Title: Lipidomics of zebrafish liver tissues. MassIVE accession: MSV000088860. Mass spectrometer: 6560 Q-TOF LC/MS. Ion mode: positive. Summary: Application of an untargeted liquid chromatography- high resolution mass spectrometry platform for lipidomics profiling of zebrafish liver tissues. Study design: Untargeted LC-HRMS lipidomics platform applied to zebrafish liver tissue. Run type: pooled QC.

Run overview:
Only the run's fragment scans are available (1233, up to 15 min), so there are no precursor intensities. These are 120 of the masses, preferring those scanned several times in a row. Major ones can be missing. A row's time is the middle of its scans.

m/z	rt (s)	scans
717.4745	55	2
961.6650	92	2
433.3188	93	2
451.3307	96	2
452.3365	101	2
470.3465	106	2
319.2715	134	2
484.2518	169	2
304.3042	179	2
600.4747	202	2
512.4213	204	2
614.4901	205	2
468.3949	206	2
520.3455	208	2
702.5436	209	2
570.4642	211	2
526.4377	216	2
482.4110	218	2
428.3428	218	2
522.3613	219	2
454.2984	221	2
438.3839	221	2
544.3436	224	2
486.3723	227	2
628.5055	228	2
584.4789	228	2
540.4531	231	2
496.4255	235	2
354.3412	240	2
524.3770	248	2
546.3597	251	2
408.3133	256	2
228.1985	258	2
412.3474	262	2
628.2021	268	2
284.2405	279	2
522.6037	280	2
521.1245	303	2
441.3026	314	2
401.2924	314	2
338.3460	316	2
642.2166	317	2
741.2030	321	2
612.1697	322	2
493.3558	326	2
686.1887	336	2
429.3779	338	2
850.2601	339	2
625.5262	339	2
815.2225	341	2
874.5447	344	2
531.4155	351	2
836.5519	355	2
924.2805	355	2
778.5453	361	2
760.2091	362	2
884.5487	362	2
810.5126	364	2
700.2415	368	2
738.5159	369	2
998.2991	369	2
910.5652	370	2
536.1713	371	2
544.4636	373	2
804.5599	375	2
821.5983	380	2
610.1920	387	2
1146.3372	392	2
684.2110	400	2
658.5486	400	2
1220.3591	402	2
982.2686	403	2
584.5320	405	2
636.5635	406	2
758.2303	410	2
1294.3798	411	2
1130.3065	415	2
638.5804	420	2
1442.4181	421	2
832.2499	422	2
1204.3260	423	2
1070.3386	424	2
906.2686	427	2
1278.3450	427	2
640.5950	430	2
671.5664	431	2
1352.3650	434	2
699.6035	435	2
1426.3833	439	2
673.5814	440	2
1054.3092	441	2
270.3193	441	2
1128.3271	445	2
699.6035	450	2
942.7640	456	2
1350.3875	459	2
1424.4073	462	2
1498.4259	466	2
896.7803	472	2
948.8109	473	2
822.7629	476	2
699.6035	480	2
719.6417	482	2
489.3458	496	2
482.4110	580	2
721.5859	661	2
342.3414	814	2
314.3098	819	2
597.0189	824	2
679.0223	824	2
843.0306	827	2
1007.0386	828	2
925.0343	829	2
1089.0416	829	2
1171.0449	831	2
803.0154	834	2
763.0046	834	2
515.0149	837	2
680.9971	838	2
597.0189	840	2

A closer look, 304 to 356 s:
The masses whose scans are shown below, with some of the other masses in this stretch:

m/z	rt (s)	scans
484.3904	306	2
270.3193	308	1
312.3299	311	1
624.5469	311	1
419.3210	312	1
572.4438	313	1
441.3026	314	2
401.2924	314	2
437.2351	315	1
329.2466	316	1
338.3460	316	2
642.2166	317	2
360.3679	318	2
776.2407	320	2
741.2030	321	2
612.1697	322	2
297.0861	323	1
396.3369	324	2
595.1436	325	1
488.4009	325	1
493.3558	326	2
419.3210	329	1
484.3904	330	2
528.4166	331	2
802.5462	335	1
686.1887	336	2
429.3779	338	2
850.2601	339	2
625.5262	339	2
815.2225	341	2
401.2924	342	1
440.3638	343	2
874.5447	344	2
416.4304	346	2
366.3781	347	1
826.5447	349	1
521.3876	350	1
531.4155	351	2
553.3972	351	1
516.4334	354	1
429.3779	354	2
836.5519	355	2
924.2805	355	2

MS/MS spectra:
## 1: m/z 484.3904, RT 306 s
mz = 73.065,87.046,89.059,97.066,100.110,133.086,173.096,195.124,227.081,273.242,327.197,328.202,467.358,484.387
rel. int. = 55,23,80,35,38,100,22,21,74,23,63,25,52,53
The ion is C24H54NO8+. Estimated probability 1.00.
Annotated peaks:
- 484.387: precursor
- 467.358: C24H51O8+ loss of NH3
- 195.124: C11H17NO2+•
- 173.096: C12H13O+
- 133.086: C6H13O3+
- 89.059: C4H9O2+
- 73.065: C4H9O+

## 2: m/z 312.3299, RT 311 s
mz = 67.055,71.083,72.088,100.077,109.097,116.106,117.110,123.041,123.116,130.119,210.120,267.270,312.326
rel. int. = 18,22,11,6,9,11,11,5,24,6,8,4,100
Mass differences fit C2H7N to 267.270. Small ions: 67.055 C5H7+. Formula: undetermined. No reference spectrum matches.

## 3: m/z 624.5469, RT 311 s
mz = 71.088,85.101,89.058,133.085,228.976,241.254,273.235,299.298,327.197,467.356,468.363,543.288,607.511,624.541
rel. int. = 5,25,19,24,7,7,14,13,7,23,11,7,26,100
Ion formula probably C34H74NO8+. Estimated probability 0.69.
Structure candidates for C34H70O8 [M+NH4]+, most likely first:
- CCCCCCCCCCOCCOCCOCCOCCOCCOCCOCCOCCCCCCCCCC 10%
- CCCCCCCCCCCCCCCOCCOCCOCCOCCOCCOCCOCCOCCCCC 3%
- other 87%
Annotated peaks:
- 624.541: precursor
- 607.511: C34H71O8+ loss of NH3
- 467.356: C24H51O8+
- 241.254: C16H33O+
- 85.101: C6H13+

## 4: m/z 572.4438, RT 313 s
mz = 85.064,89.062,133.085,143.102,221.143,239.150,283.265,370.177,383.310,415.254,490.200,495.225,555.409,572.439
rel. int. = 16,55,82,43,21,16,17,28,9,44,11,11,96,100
Ion formula probably C28H62NO10+. A better scan would help confirm this. Estimated probability 0.69.
Structure candidates for C28H58O10 [M+NH4]+, most likely first:
- CCCCCCCCCCOCCOCCOCCOCCOCCOCCOCCOCCOCCO 29%
- other 71%
Annotated peaks:
- 572.439: precursor
- 555.409: C28H59O10+ loss of NH3
- 415.254: C18H39O10+
- 239.150: C10H23O6+
- 133.085: C6H13O3+
- 85.064: C5H9O+

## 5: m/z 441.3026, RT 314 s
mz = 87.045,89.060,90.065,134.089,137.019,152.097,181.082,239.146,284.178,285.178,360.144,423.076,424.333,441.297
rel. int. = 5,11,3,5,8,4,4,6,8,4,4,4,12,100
The ion is C26H42NaO4+. Another ion of the same compound would help confirm this.

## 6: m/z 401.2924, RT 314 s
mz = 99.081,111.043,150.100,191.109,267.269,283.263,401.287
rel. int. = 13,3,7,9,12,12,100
Formula candidates: C22H41O6+, score 0.51. Top candidate: [M+H]+ of C22H40O6. Assuming C22H41O6+: peaks explained: 283.263 C18H35O2+, 267.269 C18H35O+, 111.043 C6H7O2+, 99.081 C6H11O+. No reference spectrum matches.

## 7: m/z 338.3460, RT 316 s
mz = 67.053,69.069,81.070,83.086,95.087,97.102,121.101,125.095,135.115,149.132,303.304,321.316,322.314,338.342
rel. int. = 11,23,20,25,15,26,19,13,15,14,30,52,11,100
Tentatively the lipid FA 22:1 amide (C22H43NO, [M+H]+). Estimated probability 0.58.
Annotated peaks:
- 338.342: precursor
- 321.316: C22H41O+ loss of NH3
- 303.304: C22H39+ loss of H2O + NH3
- 149.132: C11H17+
- 125.095: C8H13O+
- 121.101: C9H13+
- 97.102: C7H13+
- 83.086: C6H11+
- 81.070: C6H9+
- 69.069: C5H9+
- 67.053: C5H7+

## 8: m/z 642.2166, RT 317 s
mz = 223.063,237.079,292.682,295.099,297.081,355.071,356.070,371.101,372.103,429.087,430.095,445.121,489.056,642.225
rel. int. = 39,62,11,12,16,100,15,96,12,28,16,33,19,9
Reads as siloxane background ion. Estimated probability 0.95.

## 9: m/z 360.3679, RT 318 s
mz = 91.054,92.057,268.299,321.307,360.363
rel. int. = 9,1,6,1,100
Ion formula probably C25H46N+. A better scan would help confirm this. Estimated probability 0.58.
Structure candidates for C25H46N [M]+, most likely first:
- Cetalkonium, CCCCCCCCCCCCCCCC[N+](C)(C)Cc1ccccc1 37%
- other 63%
Annotated peaks:
- 360.363: precursor
- 268.299: C18H38N+ loss of C7H8
- 91.054: C7H7+

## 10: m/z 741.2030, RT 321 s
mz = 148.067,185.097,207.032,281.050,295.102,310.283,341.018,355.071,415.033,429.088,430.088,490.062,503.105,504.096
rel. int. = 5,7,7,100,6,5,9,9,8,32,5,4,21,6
Reads as siloxane background ion. Estimated probability 0.95.

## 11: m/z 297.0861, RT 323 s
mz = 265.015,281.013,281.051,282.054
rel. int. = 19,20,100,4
Reads as siloxane background ion. A better scan would help confirm this. Estimated probability 0.92.

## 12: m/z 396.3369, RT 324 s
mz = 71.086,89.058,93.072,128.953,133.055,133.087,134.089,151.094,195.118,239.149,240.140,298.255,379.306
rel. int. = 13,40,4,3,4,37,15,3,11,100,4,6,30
[M+NH4]+ of C20H42O6; a weak lead is 2-[2-[2-[2-(2-decoxyethoxy)ethoxy]ethoxy]ethoxy]ethanol, CCCCCCCCCCOCCOCCOCCOCCOCCO or something close to it. Estimated probability 0.52. Class: Organooxygen compounds.
Structure candidates for C20H42O6 [M+NH4]+, most likely first:
- 2-[2-[2-[2-(2-decoxyethoxy)ethoxy]ethoxy]ethoxy]ethanol, CCCCCCCCCCOCCOCCOCCOCCOCCO 34%
- CCCCC(C)CCCCOCCOCCOCCOCCOCCO 6%
- CCCCCC(CCC)COCCOCCOCCOCCOCCO 4%
- other 56%
Annotated peaks:
- 379.306: C20H43O6+ loss of NH3
- 239.149: C10H23O6+
- 133.087: C6H13O3+
- 71.086: C5H11+

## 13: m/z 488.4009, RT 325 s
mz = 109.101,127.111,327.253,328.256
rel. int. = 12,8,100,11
Ion formula probably C27H54NO6+.
Annotated peaks:
- 327.253: C19H35O4+
- 127.111: C8H15O+
- 109.101: C8H13+

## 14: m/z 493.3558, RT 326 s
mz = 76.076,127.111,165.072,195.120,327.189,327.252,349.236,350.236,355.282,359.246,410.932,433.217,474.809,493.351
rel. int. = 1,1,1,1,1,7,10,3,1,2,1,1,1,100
Ion formula probably C27H50NaO6+.
Annotated peaks:
- 493.351: precursor
- 349.236: C19H34NaO4+
- 127.111: C8H15O+

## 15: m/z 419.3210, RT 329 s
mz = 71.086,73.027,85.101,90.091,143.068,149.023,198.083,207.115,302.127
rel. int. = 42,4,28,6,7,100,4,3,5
Small ions: 90.091 C4H12NO+, 85.101 C6H13+, 71.086 C5H11+. Formula candidates: C26H43O4+, score 0.19. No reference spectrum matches.

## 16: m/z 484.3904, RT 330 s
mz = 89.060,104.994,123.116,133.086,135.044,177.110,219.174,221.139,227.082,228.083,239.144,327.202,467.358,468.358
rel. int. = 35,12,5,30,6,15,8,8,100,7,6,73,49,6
The ion is C24H54NO8+. Estimated probability 1.00. Class: Organooxygen compounds.
Annotated peaks:
- 467.358: C24H51O8+ loss of NH3
- 327.202: C14H31O8+
- 221.139: C10H21O5+
- 219.174: C15H23O+
- 135.044: C8H7O2+
- 133.086: C6H13O3+
- 123.116: C9H15+
- 89.060: C4H9O2+

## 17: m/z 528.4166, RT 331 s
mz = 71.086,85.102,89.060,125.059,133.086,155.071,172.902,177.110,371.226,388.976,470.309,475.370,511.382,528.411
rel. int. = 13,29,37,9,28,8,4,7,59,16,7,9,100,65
[M+NH4]+ of C26H54O9; a weak lead is CCCCCCCCCCOCCOCCOCCOCCOCCOCCOCCOCCO or something close to it. Estimated probability 0.57.
Annotated peaks:
- 528.411: precursor
- 511.382: C26H55O9+ loss of NH3
- 371.226: C16H35O9+
- 133.086: C6H13O3+
- 125.059: C7H9O2+
- 89.060: C4H9O2+
- 71.086: C5H11+

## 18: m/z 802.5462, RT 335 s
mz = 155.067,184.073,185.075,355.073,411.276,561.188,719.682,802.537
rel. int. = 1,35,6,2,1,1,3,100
Fragments are those of a phosphatidylcholine. Mass fits PC 38:8, C46H76NO8P, as [M+H]+.
Annotated peaks:
- 802.537: precursor
- 184.073: C5H15NO4P+

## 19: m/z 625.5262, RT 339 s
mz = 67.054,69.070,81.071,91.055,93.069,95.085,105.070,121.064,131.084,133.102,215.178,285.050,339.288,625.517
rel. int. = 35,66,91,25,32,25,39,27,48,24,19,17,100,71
Ion formula probably C41H69O4+. A better scan would help confirm this. Estimated probability 0.71.
Annotated peaks:
- 625.517: precursor
- 339.288: C21H39O3+
- 215.178: C16H23+
- 133.102: C10H13+
- 105.070: C8H9+
- 95.085: C7H11+
- 91.055: C7H7+
- 81.071: C6H9+
- 69.070: C5H9+
- 67.054: C5H7+

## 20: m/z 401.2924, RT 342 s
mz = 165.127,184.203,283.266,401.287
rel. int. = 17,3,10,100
Ion formula probably C20H42NaO6+. Another ion of the same compound would help confirm this. Estimated probability 0.52.
Annotated peaks:
- 401.287: precursor
- 165.127: C11H17O+

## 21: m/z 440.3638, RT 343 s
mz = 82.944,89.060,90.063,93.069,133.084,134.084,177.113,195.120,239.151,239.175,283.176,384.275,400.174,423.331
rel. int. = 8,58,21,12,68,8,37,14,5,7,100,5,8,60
Likely formula C22H46O7 ([M+NH4]+, ion C22H50NO7+). A better scan would help confirm this. Estimated probability 0.90.
Structure candidates for C22H46O7 [M+NH4]+, most likely first:
- CCCCCCCCCCOCCOCCOCCOCCOCCOCCO 44%
- other 56%
Annotated peaks:
- 423.331: C22H47O7+ loss of NH3
- 283.176: C12H27O7+
- 89.060: C4H9O2+

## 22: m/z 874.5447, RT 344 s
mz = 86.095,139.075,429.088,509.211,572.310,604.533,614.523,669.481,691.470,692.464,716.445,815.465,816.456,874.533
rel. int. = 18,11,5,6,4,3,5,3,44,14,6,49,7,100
Likely the lipid PC 42:11 (C50H78NO8P, [M+Na]+). A better scan would help confirm this. Estimated probability 0.86.
Annotated peaks:
- 874.533: precursor
- 816.456: C46H68NNaO8P+ loss of C4H10
- 815.465: C47H69NaO8P+ loss of C3H9N
- 139.075: C8H11O2+

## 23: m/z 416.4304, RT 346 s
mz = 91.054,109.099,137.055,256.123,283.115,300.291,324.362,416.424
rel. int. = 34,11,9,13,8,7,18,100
Ion formula probably C29H54N+. A better scan would help confirm this. Estimated probability 0.80.
Structure candidates, most likely first:
- benzyl-icosyl-dimethylazanium, CCCCCCCCCCCCCCCCCCCC[N+](C)(C)Cc1ccccc1 as [M]+ 7%
- N-benzyldocosan-1-amine, CCCCCCCCCCCCCCCCCCCCCCNCc1ccccc1 as [M+H]+ 5%
- N-benzyl-20-methylhenicosan-1-amine, CC(C)CCCCCCCCCCCCCCCCCCCNCc1ccccc1 as [M+H]+ 4%
- other 84%
Annotated peaks:
- 416.424: precursor
- 324.362: C22H46N+ loss of C7H8
- 91.054: C7H7+

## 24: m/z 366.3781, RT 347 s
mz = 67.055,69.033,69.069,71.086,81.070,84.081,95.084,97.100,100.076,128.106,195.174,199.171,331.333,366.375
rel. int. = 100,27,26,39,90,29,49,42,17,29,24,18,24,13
Small ions: 97.100 C7H13+, 84.081 C5H10N+, 81.070 C6H9+, 71.086 C5H11+, 69.069 C5H9+. Possible markers: 84.081 (lysine or pipecolate immonium). Formula: undetermined. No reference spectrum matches.

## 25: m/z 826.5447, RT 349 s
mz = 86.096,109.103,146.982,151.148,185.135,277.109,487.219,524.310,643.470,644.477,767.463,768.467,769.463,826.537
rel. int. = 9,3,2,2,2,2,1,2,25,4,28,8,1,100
Likely formula C46H78NO8P ([M+Na]+, ion C46H78NNaO8P+). Estimated probability 0.95. Class: Glycerophospholipids.
Annotated peaks:
- 826.537: precursor
- 767.463: C43H69NaO8P+ loss of C3H9N
- 151.148: C11H19+
- 146.982: C2H5NaO4P+
- 86.096: C5H12N+

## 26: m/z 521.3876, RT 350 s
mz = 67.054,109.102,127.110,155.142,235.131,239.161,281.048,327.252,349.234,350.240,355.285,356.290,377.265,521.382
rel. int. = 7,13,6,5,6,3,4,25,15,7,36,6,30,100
Ion formula probably C29H54NaO6+.
Annotated peaks:
- 521.382: precursor
- 377.265: C21H38NaO4+
- 355.285: C21H39O4+
- 349.234: C19H34NaO4+
- 239.161: C12H24NaO3+
- 109.102: C8H13+
- 67.054: C5H7+

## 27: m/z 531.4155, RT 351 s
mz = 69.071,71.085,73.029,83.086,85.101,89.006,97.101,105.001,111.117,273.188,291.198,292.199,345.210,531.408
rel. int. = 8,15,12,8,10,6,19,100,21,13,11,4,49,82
Likely formula C30H58O5S ([M+H]+, ion C30H59O5S+). Estimated probability 0.96. Class: Carboxylic acids and derivatives.
Structure candidates for C30H58O5S [M+H]+, most likely first:
- Didodecyl 3,3'-sulphinylbispropionate, CCCCCCCCCCCCOC(=O)CC[S+]([O-])CCC(=O)OCCCCCCCCCCCC 44%
- CCCCCCCCCCCCOC(=O)CCSCCC(=O)OCCCCCCC(O)CCCCC 4%
- CCCCCCCCCCCCOC(=O)CCSCC(O)C(=O)OCCCCCCCCCCCC 3%
- CCCCCCCCCCCCOC(=O)CCSCCC(=O)OCCCCCCCCCCCCO (in silico) 3%
- other 46%
Annotated peaks:
- 531.408: precursor
- 345.210: C18H33O4S+
- 291.198: C15H31O3S+
- 273.188: C15H29O2S+
- 111.117: C8H15+
- 105.001: C3H5O2S+
- 97.101: C7H13+
- 89.006: C3H5OS+
- 85.101: C6H13+
- 83.086: C6H11+
- 73.029: C3H5O2+
- 71.085: C5H11+
- 69.071: C5H9+

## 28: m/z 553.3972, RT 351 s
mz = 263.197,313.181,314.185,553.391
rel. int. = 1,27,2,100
Comes out with scan 27, and together they fit one molecule, C30H58O5S, as [M+H]+ there and [M+Na]+ here. The ion is then C30H58NaO5S+.
Structure candidates for C30H58O5S [M+Na]+, most likely first:
- Didodecyl 3,3'-sulphinylbispropionate, CCCCCCCCCCCCOC(=O)CC[S+]([O-])CCC(=O)OCCCCCCCCCCCC 37%
- other 63%

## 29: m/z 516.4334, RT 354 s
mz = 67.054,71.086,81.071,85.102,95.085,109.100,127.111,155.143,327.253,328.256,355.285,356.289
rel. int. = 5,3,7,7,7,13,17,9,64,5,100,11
Likely formula C29H54O6 ([M+NH4]+, ion C29H58NO6+). Estimated probability 0.96. Class: Glycerolipids.
Annotated peaks:
- 355.285: C21H39O4+
- 327.253: C19H35O4+
- 155.143: C10H19O+
- 127.111: C8H15O+
- 109.100: C8H13+
- 95.085: C7H11+
- 85.102: C6H13+
- 81.071: C6H9+
- 67.054: C5H7+

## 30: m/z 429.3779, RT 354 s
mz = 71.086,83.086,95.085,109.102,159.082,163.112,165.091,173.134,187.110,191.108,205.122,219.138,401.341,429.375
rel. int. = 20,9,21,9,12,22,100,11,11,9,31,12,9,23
The ion is C29H49O2+. Estimated probability 0.99. Class: Prenol lipids.
Structure candidates, most likely first:
- Cc1c(C)c2c(c(C)c1O)C=CC(C)(CCCC(C)CCCC(C)CCCC(C)C)O2 as [M+H]+ 12%
- Tocopherylquinone, CC1=C(C)C(=O)C(CCC(C)(O)CCCC(C)CCCC(C)CCCC(C)C)=C(C)C1=O as [M+H-H2O]+ 9%
- Cc1c(C)c2c(c(C)c1O)CCC(C)(CCCC(C)CCCC(C)CCCC(C)(C)O)O2 as [M+H-H2O]+ 4%
- 13-hydroxy-alpha-tocopherol, Cc1c(C)c2c(c(C)c1O)CCC(C)(CCCC(C)CCCC(C)CCCC(C)CO)O2 as [M+H-H2O]+ 3%
- other 72%
Annotated peaks:
- 429.375: precursor
- 401.341: C27H45O2+ loss of C2H4
- 219.138: C14H19O2+
- 205.122: C13H17O2+
- 191.108: C12H15O2+
- 165.091: C10H13O2+
- 163.112: C11H15O+
- 95.085: C7H11+
- 83.086: C6H11+
- 71.086: C5H11+

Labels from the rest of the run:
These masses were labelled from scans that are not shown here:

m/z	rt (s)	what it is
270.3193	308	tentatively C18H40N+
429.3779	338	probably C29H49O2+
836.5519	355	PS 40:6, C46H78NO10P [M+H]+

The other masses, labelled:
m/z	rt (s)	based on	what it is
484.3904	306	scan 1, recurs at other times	C24H54NO8+ (perhaps background, or a peak's tail)
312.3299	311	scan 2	unassigned
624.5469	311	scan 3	tentatively C34H74NO8+
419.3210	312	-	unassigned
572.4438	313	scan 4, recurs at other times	tentatively C28H62NO10+ (perhaps background, or a peak's tail)
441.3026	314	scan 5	probably C26H42NaO4+
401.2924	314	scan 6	unassigned
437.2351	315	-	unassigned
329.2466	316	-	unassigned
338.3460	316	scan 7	tentatively FA 22:1 amide, C22H43NO [M+H]+, usually a lab contaminant
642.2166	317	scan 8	probably a siloxane background ion
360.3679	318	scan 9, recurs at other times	tentatively C25H46N+ (perhaps background, or a peak's tail)
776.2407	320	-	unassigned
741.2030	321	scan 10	probably a siloxane background ion
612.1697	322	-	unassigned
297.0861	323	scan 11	probably a siloxane background ion
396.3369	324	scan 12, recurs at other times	tentatively 2-[2-[2-[2-(2-decoxyethoxy)ethoxy]ethoxy]ethoxy]ethanol or an isomer, C20H42O6 [M+NH4]+, usually a lab contaminant (perhaps background, or a peak's tail)
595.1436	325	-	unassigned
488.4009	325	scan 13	tentatively C27H54NO6+
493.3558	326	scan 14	tentatively C27H50NaO6+
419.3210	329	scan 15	unassigned
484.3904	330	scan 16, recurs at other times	C24H54NO8+ (perhaps background, or a peak's tail)
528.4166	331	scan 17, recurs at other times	tentatively CCCCCCCCCCOCCOCCOCCOCCOCCOCCOCCOCCO or an isomer, C26H54O9 [M+NH4]+, usually a lab contaminant (perhaps background, or a peak's tail)
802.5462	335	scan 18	PC 38:8, C46H76NO8P [M+H]+
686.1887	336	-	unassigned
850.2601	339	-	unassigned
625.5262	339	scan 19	tentatively C41H69O4+
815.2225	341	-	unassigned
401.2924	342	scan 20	tentatively C20H42NaO6+
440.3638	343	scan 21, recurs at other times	probably C22H46O7 [M+NH4]+ (perhaps background, or a peak's tail)
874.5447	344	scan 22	likely PC 42:11, C50H78NO8P [M+Na]+
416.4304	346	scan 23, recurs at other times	tentatively C29H54N+ (perhaps background, or a peak's tail)
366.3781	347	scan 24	unassigned
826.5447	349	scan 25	probably C46H78NO8P [M+Na]+
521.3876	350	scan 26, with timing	probably [M+Na]+ of the molecule that gives 516.4334 (C29H54O6)
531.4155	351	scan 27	probably C30H58O5S [M+H]+
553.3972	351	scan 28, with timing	probably [M+Na]+ of the molecule that gives 531.4155 (C30H58O5S)
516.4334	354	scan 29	probably C29H54O6 [M+NH4]+
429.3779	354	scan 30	C29H49O2+
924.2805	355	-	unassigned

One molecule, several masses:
- At 351 s, 2 masses probably come from one molecule, C30H58O5S: 531.4155 [M+H]+ and 553.3972 [M+Na]+.
- At 354 s, 2 masses probably come from one molecule, C29H54O6: 516.4334 [M+NH4]+ and 521.3876 [M+Na]+.